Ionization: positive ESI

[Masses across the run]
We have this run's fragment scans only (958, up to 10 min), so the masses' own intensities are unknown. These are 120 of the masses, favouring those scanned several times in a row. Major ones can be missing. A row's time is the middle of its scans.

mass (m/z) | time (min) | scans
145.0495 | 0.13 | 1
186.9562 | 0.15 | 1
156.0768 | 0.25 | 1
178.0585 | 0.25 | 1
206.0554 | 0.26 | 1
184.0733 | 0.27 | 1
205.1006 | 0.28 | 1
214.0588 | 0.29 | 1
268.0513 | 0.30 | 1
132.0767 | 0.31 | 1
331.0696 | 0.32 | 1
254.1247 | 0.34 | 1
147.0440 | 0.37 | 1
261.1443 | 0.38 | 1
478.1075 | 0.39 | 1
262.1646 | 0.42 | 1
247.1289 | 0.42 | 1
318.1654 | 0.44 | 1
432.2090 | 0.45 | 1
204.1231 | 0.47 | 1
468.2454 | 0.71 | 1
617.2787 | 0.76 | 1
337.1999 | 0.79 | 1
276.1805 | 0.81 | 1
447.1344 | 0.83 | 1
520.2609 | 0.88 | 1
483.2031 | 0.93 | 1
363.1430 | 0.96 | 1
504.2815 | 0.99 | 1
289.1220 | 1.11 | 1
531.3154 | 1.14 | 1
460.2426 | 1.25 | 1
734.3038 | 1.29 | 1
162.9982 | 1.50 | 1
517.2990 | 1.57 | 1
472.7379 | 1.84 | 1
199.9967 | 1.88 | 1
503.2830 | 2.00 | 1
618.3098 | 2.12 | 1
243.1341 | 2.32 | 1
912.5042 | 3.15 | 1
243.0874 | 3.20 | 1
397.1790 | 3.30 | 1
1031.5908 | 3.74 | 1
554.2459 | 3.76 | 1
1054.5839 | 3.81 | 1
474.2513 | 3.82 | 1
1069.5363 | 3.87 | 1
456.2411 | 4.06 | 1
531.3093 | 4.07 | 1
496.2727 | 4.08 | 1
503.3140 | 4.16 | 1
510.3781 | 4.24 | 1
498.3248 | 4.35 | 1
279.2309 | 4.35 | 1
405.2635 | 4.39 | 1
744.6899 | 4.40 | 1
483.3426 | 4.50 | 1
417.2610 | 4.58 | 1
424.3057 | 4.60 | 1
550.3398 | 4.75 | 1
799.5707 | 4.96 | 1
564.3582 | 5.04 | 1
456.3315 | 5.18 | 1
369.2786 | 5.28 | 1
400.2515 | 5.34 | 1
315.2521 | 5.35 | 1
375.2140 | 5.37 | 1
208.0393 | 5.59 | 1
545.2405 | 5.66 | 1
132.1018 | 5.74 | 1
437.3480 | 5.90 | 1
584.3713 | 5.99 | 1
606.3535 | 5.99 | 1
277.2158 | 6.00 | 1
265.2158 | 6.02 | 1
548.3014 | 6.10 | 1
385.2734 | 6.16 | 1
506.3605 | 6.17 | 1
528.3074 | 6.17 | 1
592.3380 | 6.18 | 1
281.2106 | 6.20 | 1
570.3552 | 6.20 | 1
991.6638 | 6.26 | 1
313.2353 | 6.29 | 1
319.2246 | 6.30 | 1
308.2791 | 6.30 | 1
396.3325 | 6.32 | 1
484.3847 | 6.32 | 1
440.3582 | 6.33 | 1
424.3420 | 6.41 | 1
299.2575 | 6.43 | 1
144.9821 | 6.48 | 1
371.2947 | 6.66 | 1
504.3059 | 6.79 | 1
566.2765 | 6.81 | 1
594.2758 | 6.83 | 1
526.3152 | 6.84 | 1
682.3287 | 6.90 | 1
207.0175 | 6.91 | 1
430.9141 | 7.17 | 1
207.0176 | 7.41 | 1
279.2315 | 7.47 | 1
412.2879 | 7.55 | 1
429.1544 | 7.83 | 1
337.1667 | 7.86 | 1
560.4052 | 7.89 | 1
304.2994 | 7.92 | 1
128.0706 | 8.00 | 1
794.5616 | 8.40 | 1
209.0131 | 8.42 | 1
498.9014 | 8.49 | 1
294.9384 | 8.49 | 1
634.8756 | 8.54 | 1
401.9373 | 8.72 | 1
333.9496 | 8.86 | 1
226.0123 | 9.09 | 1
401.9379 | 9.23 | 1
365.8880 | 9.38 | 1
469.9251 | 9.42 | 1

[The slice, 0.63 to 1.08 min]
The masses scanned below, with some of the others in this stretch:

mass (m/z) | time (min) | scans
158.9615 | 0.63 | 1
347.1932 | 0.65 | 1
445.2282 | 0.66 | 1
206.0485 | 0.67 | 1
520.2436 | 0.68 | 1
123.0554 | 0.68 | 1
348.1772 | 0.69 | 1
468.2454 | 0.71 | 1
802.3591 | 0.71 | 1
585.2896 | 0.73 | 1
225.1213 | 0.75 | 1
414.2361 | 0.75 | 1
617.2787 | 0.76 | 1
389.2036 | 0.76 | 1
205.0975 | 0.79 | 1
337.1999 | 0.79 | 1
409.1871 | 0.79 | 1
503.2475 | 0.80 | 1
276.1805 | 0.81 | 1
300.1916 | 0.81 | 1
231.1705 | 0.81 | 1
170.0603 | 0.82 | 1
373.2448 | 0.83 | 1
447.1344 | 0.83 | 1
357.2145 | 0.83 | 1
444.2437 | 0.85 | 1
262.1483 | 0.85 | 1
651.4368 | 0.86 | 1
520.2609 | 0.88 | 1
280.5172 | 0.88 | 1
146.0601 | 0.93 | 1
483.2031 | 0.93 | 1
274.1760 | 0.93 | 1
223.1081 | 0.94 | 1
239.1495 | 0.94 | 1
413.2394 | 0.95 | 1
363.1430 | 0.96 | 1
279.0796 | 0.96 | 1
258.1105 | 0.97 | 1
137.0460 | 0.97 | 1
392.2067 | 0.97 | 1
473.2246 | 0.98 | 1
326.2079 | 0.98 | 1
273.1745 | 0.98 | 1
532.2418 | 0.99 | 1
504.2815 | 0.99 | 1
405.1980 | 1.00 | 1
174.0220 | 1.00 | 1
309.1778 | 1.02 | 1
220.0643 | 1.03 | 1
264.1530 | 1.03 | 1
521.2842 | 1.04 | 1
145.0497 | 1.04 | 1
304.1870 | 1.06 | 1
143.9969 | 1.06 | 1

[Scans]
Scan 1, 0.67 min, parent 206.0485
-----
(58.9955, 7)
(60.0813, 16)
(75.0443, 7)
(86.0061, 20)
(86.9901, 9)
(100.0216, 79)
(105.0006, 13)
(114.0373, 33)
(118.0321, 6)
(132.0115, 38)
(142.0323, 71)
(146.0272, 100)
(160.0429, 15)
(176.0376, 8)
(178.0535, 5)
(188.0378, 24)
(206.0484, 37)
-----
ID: Ion C7H12NO4S+, likely [M+H]+ of C7H11NO4S; structure open. Estimated probability 0.84.
Possible structures for C7H11NO4S [M+H]+ (probability): CC(C(=O)O)C1NC(C(=O)O)CS1 (in silico) 9%; CC(=O)C(O)C1NC(C(=O)O)CS1 (in silico) 6%; not listed 85%

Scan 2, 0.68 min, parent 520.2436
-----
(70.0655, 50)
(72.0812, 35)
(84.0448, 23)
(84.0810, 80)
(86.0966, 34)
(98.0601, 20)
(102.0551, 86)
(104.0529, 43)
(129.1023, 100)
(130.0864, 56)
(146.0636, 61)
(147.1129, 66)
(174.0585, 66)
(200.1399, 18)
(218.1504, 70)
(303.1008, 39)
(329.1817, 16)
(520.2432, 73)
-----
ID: Ion C21H38N5O8S+, likely [M+H]+ of C21H37N5O8S; structure open. Estimated probability 0.98. Class: Polypeptides.
Possible structures for C21H37N5O8S [M+H]+ (probability): CSCCC(NC(C)=O)C(=O)NC(CCC(=O)O)C(=O)NC(C)C(=O)NC(CCCCN)C(=O)O (in silico) 22%; not listed 78%

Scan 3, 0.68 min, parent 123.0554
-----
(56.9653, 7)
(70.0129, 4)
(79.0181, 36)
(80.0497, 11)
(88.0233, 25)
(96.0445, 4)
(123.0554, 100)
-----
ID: Ion C6H7N2O+, likely [M+H]+ of C6H6N2O; structure open. Estimated probability 0.97.
Possible structures for C6H6N2O [M+H]+ (probability): Nicotinamide, NC(=O)c1cccnc1 42%; not listed 58%

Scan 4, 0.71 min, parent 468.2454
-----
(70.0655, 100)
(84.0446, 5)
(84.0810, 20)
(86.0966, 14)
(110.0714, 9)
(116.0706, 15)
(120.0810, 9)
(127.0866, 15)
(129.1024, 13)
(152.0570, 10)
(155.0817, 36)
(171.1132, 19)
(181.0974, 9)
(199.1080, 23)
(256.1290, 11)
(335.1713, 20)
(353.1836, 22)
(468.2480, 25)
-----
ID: Ion C21H34N5O7+, likely [M+H]+ of C21H33N5O7; structure open. Estimated probability 0.96.
Possible structures for C21H33N5O7 [M+H]+ (probability): CC(O)C(NC(=O)C1CCCN1C(=O)CNC(=O)C1CCCN1)C(=O)N1CCCC1C(=O)O (in silico) 19%; not listed 81%

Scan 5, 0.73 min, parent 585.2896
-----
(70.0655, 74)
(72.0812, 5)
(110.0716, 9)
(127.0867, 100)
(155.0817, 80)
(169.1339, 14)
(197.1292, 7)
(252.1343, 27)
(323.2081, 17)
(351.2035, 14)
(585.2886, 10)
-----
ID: Ion C25H41N6O10+, likely [M+H]+ of C25H40N6O10; structure open. Estimated probability 0.96.
Possible structures for C25H40N6O10 [M+H]+ (probability): CC(C)C(NC(=O)C1CCCN1C(=O)C1CCCN1C(=O)CN)C(=O)NC(CO)C(=O)NC(CCC(=O)O)C(=O)O (in silico) 21%; not listed 79%

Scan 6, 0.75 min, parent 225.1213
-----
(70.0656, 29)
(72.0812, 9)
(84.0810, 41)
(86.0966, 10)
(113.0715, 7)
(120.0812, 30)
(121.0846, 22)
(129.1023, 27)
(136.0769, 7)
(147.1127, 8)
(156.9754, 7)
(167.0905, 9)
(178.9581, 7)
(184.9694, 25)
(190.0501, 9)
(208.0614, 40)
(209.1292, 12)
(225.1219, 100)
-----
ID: Ion C9H18N2NaO3+, likely [M+Na]+ of C9H18N2O3; structure open. Estimated probability 0.91. Class: Carboxylic acids and derivatives. Another ion of the same compound would help confirm this.

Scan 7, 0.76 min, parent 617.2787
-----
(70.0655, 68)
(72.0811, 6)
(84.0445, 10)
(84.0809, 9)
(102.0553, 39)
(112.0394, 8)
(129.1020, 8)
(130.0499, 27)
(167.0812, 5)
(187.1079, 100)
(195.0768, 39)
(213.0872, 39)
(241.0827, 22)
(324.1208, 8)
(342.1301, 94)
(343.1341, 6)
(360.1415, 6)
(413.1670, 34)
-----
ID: Ion C25H41N6O12+, likely [M+H]+ of C25H40N6O12; structure open. Estimated probability 0.96.
Possible structures for C25H40N6O12 [M+H]+ (probability): CC(=O)NC(CO)C(=O)NC(CCC(=O)O)C(=O)NC(C(=O)NC(C)C(=O)N1CCCC1C(=O)NC(C)C(=O)O)C(C)O (in silico) 12%; not listed 88%

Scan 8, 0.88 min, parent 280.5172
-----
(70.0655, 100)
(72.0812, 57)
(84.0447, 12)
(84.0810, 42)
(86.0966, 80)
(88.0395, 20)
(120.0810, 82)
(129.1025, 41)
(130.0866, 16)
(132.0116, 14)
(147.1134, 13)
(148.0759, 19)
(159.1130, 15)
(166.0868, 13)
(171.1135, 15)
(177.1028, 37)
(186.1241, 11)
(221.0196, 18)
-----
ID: Small ions: 72.0812 C4H10N+, 70.0655 C4H8N+. Formula: undetermined. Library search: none.

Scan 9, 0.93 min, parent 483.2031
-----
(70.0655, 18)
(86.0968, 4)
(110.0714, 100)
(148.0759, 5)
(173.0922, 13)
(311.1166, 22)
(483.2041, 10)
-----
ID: Ion C20H31N6O6S+, likely [M+H]+ of C20H30N6O6S; structure open. Estimated probability 0.98. Class: Carboxylic acids and derivatives.
Possible structures for C20H30N6O6S [M+H]+ (probability): CSCCC(NC(C)=O)C(=O)NC(Cc1cnc[nH]1)C(=O)N1CCCC1C(=O)NCC(=O)O (in silico) 23%; not listed 77%

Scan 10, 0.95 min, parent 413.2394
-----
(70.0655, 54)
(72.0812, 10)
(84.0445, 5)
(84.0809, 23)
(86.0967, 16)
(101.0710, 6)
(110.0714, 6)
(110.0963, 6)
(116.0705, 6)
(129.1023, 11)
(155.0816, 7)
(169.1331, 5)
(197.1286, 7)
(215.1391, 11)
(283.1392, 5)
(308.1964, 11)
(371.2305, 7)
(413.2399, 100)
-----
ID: Neutral losses: C2H2O to 371.2305. Tentative composition C19H33N4O6+. Another ion of the same compound would help confirm this. Estimated probability 0.82.

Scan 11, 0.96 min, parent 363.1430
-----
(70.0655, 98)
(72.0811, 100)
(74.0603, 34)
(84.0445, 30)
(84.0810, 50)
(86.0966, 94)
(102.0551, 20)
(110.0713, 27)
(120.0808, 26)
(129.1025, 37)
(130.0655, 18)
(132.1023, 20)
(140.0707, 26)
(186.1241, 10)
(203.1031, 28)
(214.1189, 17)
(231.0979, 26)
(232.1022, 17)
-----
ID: Small ions: 129.1025 C6H13N2O+, 86.0966 C5H12N+, 84.0810 C5H10N+, 72.0811 C4H10N+, 70.0655 C4H8N+. Formula: undetermined. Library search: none.

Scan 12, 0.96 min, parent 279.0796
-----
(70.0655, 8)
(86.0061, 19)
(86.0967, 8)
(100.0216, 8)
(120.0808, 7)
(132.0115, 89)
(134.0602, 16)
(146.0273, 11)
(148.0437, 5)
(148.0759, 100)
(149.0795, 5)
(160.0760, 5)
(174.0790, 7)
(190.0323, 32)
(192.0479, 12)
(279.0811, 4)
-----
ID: [M+H]+ of C13H14N2O3S; best candidate, uncertain: O=C(O)C1CSC(Cc2c[nH]c3ccc(O)cc23)N1. Estimated probability 0.66.
Possible structures for C13H14N2O3S [M+H]+ (probability): O=C(O)C1CSC(Cc2c[nH]c3ccc(O)cc23)N1 66%; not listed 34%

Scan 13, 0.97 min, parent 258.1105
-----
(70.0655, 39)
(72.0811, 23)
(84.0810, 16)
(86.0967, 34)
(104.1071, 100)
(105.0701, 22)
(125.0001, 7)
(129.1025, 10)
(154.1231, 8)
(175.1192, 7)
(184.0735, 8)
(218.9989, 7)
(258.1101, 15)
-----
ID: Small ions: 105.0701 C8H9+, 104.1071 C5H14NO+, 86.0967 C5H12N+, 72.0811 C4H10N+, 70.0655 C4H8N+. Formula candidates: C8H21NO6P+ 0.22. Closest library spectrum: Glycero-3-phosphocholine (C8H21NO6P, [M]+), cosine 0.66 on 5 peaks; too weak to name it.

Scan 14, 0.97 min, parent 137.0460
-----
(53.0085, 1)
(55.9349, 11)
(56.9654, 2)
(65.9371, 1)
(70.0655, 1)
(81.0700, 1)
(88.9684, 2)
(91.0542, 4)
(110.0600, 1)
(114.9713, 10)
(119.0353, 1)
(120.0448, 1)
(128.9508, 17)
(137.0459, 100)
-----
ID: Tentative composition C5H5N4O+. A better scan would help confirm this.

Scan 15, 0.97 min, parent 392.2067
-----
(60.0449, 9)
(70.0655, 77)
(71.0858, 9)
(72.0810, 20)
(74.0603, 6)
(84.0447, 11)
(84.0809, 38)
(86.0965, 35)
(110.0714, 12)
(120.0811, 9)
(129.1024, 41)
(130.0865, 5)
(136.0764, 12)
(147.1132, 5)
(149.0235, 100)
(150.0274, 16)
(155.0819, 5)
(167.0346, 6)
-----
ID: Small ions: 129.1024 C6H13N2O+, 86.0965 C5H12N+, 84.0809 C5H10N+, 72.0810 C4H10N+, 70.0655 C4H8N+. Formula: undetermined. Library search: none.

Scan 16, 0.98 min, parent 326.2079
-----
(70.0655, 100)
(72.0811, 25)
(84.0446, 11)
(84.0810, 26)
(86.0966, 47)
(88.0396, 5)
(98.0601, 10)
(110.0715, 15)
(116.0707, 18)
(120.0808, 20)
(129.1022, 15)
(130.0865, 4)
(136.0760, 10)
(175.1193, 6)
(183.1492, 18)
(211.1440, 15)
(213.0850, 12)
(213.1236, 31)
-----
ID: Ion C16H28N3O4+, likely [M+H]+ of C16H27N3O4; structure open. Estimated probability 0.75.
Possible structures for C16H27N3O4 [M+H]+ (probability): Ile-Pro-Pro, CCC(C)C(N)C(=O)N1CCCC1C(=O)N1CCCC1C(=O)O 11%; Leu-Pro-Pro, CC(C)CC(N)C(=O)N1CCCC1C(=O)N1CCCC1C(=O)O 9%; not listed 80%

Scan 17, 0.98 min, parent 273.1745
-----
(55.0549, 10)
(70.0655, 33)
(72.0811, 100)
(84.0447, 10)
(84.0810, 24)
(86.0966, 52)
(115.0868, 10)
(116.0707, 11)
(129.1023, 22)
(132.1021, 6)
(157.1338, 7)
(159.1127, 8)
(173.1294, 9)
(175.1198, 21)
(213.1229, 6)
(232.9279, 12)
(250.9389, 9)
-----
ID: Small ions: 129.1023 C6H13N2O+, 86.0966 C5H12N+, 84.0810 C5H10N+, 72.0811 C4H10N+, 70.0655 C4H8N+. Formula: undetermined. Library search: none.

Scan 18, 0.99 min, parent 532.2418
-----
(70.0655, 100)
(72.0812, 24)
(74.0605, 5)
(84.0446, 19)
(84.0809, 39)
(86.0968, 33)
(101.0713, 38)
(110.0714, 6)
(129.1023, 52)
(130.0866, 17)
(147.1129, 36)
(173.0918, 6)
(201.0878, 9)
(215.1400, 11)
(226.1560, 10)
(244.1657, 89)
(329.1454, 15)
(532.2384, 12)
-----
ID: [2M+NH4]+ of C8H20NO6P; best candidate, uncertain: Glycero-3-phosphocholine, C[N+](C)(C)CCOP(=O)([O-])OCC(O)CO. Another ion of the same compound would help confirm this. Estimated probability 0.68.

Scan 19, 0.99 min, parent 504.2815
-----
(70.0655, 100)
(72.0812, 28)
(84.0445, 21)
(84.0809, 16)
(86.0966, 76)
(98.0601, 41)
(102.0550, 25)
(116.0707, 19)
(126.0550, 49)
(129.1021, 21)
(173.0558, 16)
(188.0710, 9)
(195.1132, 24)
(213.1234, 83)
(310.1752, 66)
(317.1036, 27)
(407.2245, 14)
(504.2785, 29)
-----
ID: Fragments: 310.1752 C15H24N3O4+, 213.1234 C10H17N2O3+, 126.0550 C6H8NO2+, 98.0601 C5H8NO+, 86.0966 C5H12N+, 70.0655 C4H8N+. [M+H]+ of C25H37N5O6; probably O=C(O)C1CCCN1C(=O)C1CCCN1C(=O)C1CCCN1C(=O)C1CCCN1C(=O)C1CCCN1 or a near isomer. Estimated probability 0.75.

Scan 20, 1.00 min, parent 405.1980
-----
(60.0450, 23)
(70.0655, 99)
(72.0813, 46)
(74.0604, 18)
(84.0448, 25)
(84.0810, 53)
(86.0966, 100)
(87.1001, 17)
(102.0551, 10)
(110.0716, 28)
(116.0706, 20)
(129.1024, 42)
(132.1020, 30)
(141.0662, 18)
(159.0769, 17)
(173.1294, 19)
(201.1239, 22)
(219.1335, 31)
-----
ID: Ion C16H29N4O8+, likely [M+H]+ of C16H28N4O8; structure open. Estimated probability 0.92.

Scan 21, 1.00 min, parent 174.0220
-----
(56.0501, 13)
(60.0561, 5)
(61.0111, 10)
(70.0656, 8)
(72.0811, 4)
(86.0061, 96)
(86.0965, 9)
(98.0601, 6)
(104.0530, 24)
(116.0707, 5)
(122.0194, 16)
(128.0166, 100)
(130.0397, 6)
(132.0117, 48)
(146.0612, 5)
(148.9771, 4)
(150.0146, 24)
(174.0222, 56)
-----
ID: Neutral losses: C2H2O to 132.0117, CH2O2 to 128.0166. Ion C6H8NO3S+, likely [M+H]+ of C6H7NO3S; structure open. Estimated probability 0.73.
Possible structures for C6H7NO3S [M+H]+ (probability): CC(=O)C1=NC(C(=O)O)CS1 (in silico) 21%; 7-oxo-4-thia-1-azabicyclo[3.2.0]heptane-2-carboxylic acid, O=C(O)C1CSC2CC(=O)N21 7%; not listed 72%

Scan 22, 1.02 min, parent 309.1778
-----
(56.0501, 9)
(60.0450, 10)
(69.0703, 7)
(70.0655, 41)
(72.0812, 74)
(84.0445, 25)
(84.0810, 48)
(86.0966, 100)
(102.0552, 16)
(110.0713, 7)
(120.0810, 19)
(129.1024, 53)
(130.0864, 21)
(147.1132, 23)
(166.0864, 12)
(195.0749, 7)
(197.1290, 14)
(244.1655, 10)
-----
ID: Ion C16H25N2O4+, likely [M+H]+ of C16H24N2O4; structure open. Estimated probability 0.73.

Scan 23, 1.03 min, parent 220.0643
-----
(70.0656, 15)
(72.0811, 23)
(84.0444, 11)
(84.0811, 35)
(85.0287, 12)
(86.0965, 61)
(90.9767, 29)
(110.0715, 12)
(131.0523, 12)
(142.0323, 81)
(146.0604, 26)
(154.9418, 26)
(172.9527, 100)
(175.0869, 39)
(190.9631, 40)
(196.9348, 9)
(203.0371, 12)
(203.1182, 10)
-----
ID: Neutral losses: NH3 to 203.0371. Tentative composition C8H14NO4S+. This spectrum alone may not be enough to confirm it.

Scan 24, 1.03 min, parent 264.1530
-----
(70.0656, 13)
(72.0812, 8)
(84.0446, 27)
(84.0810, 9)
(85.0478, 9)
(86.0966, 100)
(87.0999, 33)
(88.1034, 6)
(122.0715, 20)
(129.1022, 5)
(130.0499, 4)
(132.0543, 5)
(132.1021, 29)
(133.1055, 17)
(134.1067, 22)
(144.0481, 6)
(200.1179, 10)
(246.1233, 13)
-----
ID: Small ions: 122.0715 C6H8N3+, 86.0966 C5H12N+, 84.0810 C5H10N+, 72.0812 C4H10N+, 70.0656 C4H8N+. Formula: undetermined. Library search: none.

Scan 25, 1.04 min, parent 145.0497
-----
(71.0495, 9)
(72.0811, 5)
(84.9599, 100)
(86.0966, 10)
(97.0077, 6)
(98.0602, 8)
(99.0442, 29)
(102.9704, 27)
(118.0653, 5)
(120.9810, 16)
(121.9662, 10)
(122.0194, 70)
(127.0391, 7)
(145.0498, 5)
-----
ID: Neutral losses: CH2O2 to 99.0442. Tentative composition C6H9O4+. A better scan would help confirm this. Some main peaks are unassigned, so the spectrum may be mixed.

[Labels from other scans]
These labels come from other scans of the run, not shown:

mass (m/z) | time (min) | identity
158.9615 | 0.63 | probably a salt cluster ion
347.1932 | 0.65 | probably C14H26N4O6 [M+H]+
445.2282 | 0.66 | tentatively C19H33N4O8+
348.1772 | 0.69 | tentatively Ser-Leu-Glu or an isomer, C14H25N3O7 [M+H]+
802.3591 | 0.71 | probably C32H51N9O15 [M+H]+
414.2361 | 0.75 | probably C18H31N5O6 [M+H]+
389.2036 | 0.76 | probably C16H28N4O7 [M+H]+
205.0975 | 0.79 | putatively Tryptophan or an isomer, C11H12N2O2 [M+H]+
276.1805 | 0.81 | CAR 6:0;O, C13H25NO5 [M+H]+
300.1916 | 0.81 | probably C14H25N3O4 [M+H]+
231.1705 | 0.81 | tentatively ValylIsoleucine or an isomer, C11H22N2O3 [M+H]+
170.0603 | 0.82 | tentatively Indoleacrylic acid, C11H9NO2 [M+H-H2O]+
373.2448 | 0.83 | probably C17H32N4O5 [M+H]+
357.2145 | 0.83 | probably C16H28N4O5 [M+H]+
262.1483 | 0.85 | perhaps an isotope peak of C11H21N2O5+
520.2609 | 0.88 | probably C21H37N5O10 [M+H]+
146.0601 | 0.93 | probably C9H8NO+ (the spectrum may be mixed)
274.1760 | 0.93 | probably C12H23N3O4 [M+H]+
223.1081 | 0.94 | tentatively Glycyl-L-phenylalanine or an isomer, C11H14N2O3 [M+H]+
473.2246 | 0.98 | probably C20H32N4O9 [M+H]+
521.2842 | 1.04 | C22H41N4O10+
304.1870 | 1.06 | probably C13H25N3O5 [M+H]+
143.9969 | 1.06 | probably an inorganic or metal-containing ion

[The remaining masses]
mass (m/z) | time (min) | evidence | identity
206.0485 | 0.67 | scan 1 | probably C7H11NO4S [M+H]+
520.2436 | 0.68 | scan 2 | probably C21H37N5O8S [M+H]+
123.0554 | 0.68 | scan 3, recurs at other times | probably C6H6N2O [M+H]+ (perhaps background, or a peak's tail)
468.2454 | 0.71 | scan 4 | probably C21H33N5O7 [M+H]+
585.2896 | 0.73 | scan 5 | probably C25H40N6O10 [M+H]+
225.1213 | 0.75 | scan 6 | probably C9H18N2O3 [M+Na]+
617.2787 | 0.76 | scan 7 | probably C25H40N6O12 [M+H]+
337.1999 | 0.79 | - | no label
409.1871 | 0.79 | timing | probably [2M+H]+ of the molecule that gives 205.0975 (putatively Tryptophan or an isomer)
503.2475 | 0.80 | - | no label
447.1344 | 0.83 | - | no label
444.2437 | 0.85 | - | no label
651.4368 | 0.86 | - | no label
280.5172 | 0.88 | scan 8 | no label
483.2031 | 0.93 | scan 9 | probably C20H30N6O6S [M+H]+
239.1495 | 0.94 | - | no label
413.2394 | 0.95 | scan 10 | tentatively C19H33N4O6+
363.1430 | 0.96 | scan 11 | no label
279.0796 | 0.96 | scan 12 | tentatively O=C(O)C1CSC(Cc2c[nH]c3ccc(O)cc23)N1, C13H14N2O3S [M+H]+
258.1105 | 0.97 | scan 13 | no label
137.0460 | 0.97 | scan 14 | tentatively C5H5N4O+
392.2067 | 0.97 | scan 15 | no label
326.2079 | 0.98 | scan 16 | probably C16H27N3O4 [M+H]+
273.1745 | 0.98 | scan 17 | no label
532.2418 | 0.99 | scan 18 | tentatively Glycero-3-phosphocholine, C8H20NO6P [2M+NH4]+
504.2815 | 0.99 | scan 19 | likely O=C(O)C1CCCN1C(=O)C1CCCN1C(=O)C1CCCN1C(=O)C1CCCN1C(=O)C1CCCN1 or an isomer, C25H37N5O6 [M+H]+
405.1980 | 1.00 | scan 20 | probably C16H28N4O8 [M+H]+
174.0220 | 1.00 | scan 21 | probably C6H7NO3S [M+H]+
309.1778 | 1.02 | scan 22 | probably C16H24N2O4 [M+H]+
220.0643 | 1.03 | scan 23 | tentatively C8H14NO4S+
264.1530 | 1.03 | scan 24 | no label
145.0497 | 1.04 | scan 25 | tentatively C6H9O4+ (the spectrum may be mixed)

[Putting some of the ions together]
- At 0.79 min, 2 masses probably come from one molecule, putatively Tryptophan or an isomer (C11H12N2O2): 205.0975 [M+H]+ and 409.1871 [2M+H]+.